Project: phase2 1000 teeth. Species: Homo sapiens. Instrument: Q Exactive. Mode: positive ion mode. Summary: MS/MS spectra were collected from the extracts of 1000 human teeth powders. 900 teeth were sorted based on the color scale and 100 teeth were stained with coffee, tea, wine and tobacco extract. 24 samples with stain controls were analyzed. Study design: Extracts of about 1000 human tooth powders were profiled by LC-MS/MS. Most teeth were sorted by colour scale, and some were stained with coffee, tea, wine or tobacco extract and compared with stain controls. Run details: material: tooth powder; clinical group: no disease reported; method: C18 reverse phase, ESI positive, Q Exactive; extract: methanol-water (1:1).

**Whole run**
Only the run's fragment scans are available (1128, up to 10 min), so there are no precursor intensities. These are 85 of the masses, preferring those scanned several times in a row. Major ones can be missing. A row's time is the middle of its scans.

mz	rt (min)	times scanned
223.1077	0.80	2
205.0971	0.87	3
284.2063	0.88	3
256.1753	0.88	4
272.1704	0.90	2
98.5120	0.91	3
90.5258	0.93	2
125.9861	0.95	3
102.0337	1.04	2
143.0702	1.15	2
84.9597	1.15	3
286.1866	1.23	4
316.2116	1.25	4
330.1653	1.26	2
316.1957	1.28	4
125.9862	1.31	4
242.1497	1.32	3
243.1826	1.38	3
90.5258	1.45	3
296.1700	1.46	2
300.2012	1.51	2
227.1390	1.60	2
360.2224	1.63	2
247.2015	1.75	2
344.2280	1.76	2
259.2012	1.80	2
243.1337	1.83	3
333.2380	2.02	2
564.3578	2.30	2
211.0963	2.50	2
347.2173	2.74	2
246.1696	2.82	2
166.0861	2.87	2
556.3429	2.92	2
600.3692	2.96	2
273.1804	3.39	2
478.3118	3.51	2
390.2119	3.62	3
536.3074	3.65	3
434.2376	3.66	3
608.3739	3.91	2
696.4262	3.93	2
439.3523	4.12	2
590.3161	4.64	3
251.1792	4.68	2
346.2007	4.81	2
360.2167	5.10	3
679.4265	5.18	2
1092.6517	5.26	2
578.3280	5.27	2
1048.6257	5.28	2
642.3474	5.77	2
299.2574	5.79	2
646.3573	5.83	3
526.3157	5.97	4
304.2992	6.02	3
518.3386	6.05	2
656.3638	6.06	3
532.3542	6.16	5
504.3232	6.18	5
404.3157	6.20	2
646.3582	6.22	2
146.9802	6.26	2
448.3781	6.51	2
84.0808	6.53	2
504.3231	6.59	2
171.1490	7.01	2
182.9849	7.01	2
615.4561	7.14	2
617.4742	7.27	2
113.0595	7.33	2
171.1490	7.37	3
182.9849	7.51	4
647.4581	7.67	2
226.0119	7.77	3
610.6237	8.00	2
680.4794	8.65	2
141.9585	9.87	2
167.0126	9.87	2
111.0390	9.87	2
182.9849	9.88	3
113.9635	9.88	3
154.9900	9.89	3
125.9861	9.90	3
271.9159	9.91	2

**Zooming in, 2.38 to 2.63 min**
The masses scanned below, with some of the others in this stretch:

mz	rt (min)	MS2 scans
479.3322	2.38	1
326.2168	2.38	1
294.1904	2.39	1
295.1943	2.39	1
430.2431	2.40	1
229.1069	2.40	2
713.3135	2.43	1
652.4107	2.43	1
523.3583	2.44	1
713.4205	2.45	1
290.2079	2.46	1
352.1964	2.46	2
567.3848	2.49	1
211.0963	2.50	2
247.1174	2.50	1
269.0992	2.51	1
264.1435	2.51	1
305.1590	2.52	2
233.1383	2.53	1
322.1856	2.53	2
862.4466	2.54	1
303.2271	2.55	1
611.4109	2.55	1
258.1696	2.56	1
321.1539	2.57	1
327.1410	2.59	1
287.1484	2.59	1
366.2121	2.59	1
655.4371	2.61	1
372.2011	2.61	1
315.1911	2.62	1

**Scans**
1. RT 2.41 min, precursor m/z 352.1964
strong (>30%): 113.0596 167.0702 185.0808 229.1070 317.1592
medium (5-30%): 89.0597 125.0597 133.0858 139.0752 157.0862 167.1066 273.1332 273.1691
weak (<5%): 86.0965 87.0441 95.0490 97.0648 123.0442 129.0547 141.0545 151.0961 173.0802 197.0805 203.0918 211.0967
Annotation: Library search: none. Tentative formulas, best first: C15H30NO8+, score 0.61. Top candidate: [M+NH4]+ of C15H26O8. Assuming C15H30NO8+: assigned ions: 317.1592 C15H25O7+, 273.1691 C14H25O5+, 273.1332 C13H21O6+, 185.0808 C9H13O4+, 173.0802 C8H13O4+, 167.1066 C10H15O2+, 167.0702 C9H11O3+, 157.0862 C8H13O3+, 151.0961 C6H15O4+, 139.0752 C8H11O2+, 133.0858 C6H13O3+, 125.0597 C7H9O2+, 113.0596 C6H9O2+, 89.0597 C4H9O2+. Precursor loses H2O + NH3 to 317.1592.

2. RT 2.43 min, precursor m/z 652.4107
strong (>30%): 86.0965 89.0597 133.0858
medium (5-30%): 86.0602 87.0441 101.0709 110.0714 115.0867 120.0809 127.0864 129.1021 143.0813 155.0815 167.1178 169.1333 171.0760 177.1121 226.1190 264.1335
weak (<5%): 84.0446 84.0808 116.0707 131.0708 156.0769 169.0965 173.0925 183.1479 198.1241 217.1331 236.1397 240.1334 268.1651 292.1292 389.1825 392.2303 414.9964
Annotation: Tentative composition C28H62NO15+. Confidence 0.75.
Peaks: 87.0441 = C4H7O2+; 89.0597 = C4H9O2+; 133.0858 = C6H13O3+; 177.1121 = C8H17O4+; 226.1190 = C12H18O4+•

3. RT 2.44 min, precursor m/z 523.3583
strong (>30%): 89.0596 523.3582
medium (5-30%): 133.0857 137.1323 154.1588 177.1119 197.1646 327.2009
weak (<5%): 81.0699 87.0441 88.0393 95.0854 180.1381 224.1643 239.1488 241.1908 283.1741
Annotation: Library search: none. Tentative formulas, best first: C25H51N2O9+, score 0.69. Assuming C25H51N2O9+: peaks explained: 327.2009 C14H31O8+, 241.1908 C13H25N2O2+, 224.1643 C13H22NO2+, 197.1646 C11H21N2O+, 180.1381 C11H18NO+, 177.1119 C8H17O4+, 154.1588 C10H20N+, 137.1323 C10H17+, 133.0857 C6H13O3+, 95.0854 C7H11+, 89.0596 C4H9O2+, 88.0393 C3H6NO2+, 81.0699 C6H9+.

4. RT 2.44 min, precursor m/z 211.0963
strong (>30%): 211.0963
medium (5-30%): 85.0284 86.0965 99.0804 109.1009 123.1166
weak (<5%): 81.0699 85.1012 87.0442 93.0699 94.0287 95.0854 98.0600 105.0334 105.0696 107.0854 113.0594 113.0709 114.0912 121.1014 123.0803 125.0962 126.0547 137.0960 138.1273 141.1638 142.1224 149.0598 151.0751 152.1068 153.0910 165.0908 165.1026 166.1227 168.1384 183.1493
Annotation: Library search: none. No confident formula. Precursor loses CH2O2 to 165.0908, C3H2O3 to 125.0962. Low-mass fragments fit 165.1026 C9H13N2O+, 137.0960 C9H13O+, 125.0962 C8H13O+, 123.1166 C9H15+, 123.0803 C8H11O+, 121.1014 C9H13+, 113.0594 C6H9O2+, 109.1009 C8H13+, 107.0854 C8H11+, 105.0696 C8H9+, 99.0804 C6H11O+, 95.0854 C7H11+, 93.0699 C7H9+, 87.0442 C4H7O2+, 85.1012 C6H13+, 85.0284 C4H5O2+, 81.0699 C6H9+.

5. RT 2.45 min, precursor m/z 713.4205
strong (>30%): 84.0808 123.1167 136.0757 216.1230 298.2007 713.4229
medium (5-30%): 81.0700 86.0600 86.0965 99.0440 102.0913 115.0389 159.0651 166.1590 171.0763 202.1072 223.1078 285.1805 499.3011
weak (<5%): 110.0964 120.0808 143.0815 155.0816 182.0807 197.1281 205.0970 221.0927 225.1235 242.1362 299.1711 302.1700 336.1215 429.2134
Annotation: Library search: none. Tentative formulas, best first: C36H61N2O12+, score 0.35. Low-mass fragments fit 171.0763 C7H11N2O3+, 166.1590 C11H20N+, 159.0651 C7H11O4+, 136.0757 C8H10NO+, 123.1167 C9H15+, 115.0389 C5H7O3+, 102.0913 C5H12NO+, 99.0440 C5H7O2+, 86.0965 C5H12N+, 86.0600 C4H8NO+, 84.0808 C5H10N+, 81.0700 C6H9+.

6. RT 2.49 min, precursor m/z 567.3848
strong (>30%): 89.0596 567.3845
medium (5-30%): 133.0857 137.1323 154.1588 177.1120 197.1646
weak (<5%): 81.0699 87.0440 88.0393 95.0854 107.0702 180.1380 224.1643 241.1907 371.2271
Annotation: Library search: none. Tentative formulas, best first: C27H55N2O10+, score 0.31. Low-mass fragments fit 154.1588 C10H20N+, 137.1323 C10H17+, 133.0857 C6H13O3+, 95.0854 C7H11+, 89.0596 C4H9O2+, 88.0393 C3H6NO2+, 81.0699 C6H9+.

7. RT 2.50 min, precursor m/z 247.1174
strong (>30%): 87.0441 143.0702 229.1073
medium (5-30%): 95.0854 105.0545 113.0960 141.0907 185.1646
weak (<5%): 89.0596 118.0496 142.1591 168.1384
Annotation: Composition C11H19O6+; not identified further. Confidence 0.99.
Peaks: 87.0441 = C4H7O2+; 95.0854 = C7H11+; 105.0545 = C4H9O3+; 113.0960 = C7H13O+; 141.0907 = C8H13O2+; 143.0702 = C7H11O3+; 229.1073 = C11H17O5+ (loss of H2O)

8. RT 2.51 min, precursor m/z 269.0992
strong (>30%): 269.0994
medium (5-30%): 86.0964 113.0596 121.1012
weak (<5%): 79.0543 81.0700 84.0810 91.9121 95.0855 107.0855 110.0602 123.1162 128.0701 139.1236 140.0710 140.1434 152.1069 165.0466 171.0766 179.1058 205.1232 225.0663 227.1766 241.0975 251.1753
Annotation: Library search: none. No confident formula. Low-mass fragments fit 113.0596 C6H9O2+, 110.0602 C6H8NO+, 107.0855 C8H11+, 95.0855 C7H11+, 86.0964 C5H12N+, 84.0810 C5H10N+, 81.0700 C6H9+, 79.0543 C6H7+.

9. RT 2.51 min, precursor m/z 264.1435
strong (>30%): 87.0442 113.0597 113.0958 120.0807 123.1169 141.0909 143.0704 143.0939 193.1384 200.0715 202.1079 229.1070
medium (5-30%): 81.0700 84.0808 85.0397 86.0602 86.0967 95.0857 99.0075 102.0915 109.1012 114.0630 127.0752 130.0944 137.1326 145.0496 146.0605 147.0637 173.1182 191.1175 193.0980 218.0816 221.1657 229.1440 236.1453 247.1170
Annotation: Tentative composition C11H22NO6+. Confidence 0.58.
Peaks: 81.0700 = C6H9+; 84.0808 = C5H10N+; 86.0602 = C4H8NO+; 86.0967 = C5H12N+; 87.0442 = C4H7O2+; 95.0857 = C7H11+; 99.0075 = C4H3O3+; 102.0915 = C5H12NO+; 109.1012 = C8H13+; 113.0597 = C6H9O2+; 113.0958 = C7H13O+; 120.0807 = C8H10N+; 123.1169 = C9H15+; 127.0752 = C7H11O2+; 137.1326 = C10H17+; 141.0909 = C8H13O2+; 143.0704 = C7H11O3+; 145.0496 = C6H9O4+; 146.0605 = C9H8NO+; 202.1079 = C9H16NO4+ (loss of C2H6O2); 229.1070 = C11H17O5+ (loss of H2O + NH3); 247.1170 = C11H19O6+ (loss of NH3)

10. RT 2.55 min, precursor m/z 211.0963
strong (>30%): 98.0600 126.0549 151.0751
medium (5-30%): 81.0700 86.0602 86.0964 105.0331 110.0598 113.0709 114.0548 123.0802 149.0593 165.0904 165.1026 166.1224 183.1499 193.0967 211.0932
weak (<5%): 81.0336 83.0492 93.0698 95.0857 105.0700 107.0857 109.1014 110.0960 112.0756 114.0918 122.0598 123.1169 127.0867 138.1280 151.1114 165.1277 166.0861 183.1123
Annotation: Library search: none. No confident formula. Precursor loses CH2O2 to 165.0904, C2H4O2 to 151.0751. Low-mass fragments fit 165.1026 C9H13N2O+, 123.0802 C8H11O+, 86.0602 C4H8NO+, 81.0700 C6H9+.

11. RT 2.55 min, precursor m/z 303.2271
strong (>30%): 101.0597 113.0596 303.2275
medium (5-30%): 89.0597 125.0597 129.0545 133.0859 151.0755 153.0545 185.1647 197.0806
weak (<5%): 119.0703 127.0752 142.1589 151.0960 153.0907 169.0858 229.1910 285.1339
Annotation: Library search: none. Tentative formulas, best first: C15H31N2O4+, score 0.35. Low-mass fragments fit 133.0859 C6H13O3+, 129.0545 C6H9O3+, 113.0596 C6H9O2+, 101.0597 C5H9O2+, 89.0597 C4H9O2+.

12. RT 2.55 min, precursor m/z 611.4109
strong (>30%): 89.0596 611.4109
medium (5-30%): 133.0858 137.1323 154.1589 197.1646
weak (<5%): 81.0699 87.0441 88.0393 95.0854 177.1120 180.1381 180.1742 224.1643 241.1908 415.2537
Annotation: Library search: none. Tentative formulas, best first: C29H59N2O11+, score 0.30. Low-mass fragments fit 154.1589 C10H20N+, 137.1323 C10H17+, 133.0858 C6H13O3+, 95.0854 C7H11+, 89.0596 C4H9O2+, 88.0393 C3H6NO2+, 87.0441 C4H7O2+, 81.0699 C6H9+.

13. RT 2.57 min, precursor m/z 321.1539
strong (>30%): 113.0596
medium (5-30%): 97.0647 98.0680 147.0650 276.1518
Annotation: Tentative composition C14H25O8+. Confidence 0.67.
Peaks: 97.0647 = C6H9O+; 113.0596 = C6H9O2+; 147.0650 = C6H11O4+

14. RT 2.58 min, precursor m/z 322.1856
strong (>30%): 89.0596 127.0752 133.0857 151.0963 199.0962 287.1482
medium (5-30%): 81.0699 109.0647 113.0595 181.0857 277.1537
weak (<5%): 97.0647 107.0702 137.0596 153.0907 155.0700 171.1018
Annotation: C14H28NO7+; most likely C14H24O7 as [M+NH4]+. No structure assigned. Confidence 0.80.
Peaks: 81.0699 = C6H9+; 89.0596 = C4H9O2+; 97.0647 = C6H9O+; 109.0647 = C7H9O+; 113.0595 = C6H9O2+; 127.0752 = C7H11O2+; 133.0857 = C6H13O3+; 151.0963 = C6H15O4+; 153.0907 = C9H13O2+; 155.0700 = C8H11O3+; 287.1482 = C14H23O6+ (loss of H2O + NH3)

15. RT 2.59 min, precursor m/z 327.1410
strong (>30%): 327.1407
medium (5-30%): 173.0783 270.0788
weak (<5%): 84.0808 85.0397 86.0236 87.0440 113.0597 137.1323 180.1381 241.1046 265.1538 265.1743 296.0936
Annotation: Comes out with scan 14, and the two masses fit one molecule, C14H24O7, as [M+NH4]+ there and [M+Na]+ here. The ion is then C14H24NaO7+.
Peaks: 113.0597 = C6H9O2+; 137.1323 = C10H17+; 173.0783 = C6H14NaO4+; 327.1407 = C14H24NaO7+ precursor

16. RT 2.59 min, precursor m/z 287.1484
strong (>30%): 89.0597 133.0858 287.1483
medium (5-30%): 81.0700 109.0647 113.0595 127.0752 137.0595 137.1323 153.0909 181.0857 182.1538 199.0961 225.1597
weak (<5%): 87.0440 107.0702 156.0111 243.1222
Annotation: Appears at about the same time as scan 14, and together they fit one molecule, C14H24O7, as [M+NH4]+ there and [M+H-H2O]+ here. So this ion is probably C14H23O6+.
Peaks: 81.0700 = C6H9+; 89.0597 = C4H9O2+; 109.0647 = C7H9O+; 113.0595 = C6H9O2+; 127.0752 = C7H11O2+; 133.0858 = C6H13O3+; 137.0595 = C8H9O2+; 137.1323 = C10H17+; 153.0909 = C9H13O2+; 181.0857 = C10H13O3+; 199.0961 = C10H15O4+ (loss of C4H8O2); 287.1483 = C14H23O6+ precursor

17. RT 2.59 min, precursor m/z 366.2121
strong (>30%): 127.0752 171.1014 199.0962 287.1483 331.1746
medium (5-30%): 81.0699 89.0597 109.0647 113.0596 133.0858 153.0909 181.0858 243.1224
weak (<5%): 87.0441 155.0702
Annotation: C16H32NO8+; most likely C16H28O8 as [M+NH4]+. No structure assigned. Confidence 0.83.
Peaks: 81.0699 = C6H9+; 89.0597 = C4H9O2+; 109.0647 = C7H9O+; 113.0596 = C6H9O2+; 127.0752 = C7H11O2+; 133.0858 = C6H13O3+; 153.0909 = C9H13O2+; 171.1014 = C9H15O3+; 181.0858 = C10H13O3+; 199.0962 = C10H15O4+; 287.1483 = C14H23O6+; 331.1746 = C16H27O7+ (loss of H2O + NH3)

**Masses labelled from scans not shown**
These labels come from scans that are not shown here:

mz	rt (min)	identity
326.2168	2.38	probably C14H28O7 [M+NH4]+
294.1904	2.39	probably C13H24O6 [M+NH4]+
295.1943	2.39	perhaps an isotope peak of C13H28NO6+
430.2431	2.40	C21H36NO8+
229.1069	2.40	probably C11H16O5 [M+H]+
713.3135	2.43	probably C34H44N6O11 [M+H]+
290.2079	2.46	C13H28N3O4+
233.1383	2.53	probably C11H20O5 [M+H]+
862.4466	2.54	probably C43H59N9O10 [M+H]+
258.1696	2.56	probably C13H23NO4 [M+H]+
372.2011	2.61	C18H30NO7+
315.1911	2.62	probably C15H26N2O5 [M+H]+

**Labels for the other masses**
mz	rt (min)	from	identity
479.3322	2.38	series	probably a PEG-type polymer or detergent, in a series with steps of C2H4O
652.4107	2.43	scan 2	tentatively C28H62NO15+
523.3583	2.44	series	probably a PEG-type polymer or detergent, in a series with steps of C2H4O
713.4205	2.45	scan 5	unknown
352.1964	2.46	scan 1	unknown
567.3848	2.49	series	probably a PEG-type polymer or detergent, in a series with steps of C2H4O
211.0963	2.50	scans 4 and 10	unknown
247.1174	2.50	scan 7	C11H19O6+
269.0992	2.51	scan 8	unknown
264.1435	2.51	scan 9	tentatively C11H22NO6+
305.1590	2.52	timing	probably [M+H]+ of the molecule that gives 322.1856 (C14H24O7)
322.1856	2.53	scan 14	probably C14H24O7 [M+NH4]+
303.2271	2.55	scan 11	unknown
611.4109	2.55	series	probably a PEG-type polymer or detergent, in a series with steps of C2H4O
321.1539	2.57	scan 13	tentatively C14H25O8+
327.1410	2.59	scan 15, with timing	probably [M+Na]+ of the molecule that gives 322.1856 (C14H24O7)
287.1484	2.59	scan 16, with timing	probably [M+H-H2O]+ of the molecule that gives 322.1856 (C14H24O7)
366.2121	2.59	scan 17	probably C16H28O8 [M+NH4]+
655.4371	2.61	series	probably a PEG-type polymer or detergent, in a series with steps of C2H4O

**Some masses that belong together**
- At 2.53 min, 4 masses probably come from one molecule, C14H24O7: 322.1856 [M+NH4]+, 305.1590 [M+H]+, 327.1410 [M+Na]+ and 287.1484 [M+H-H2O]+.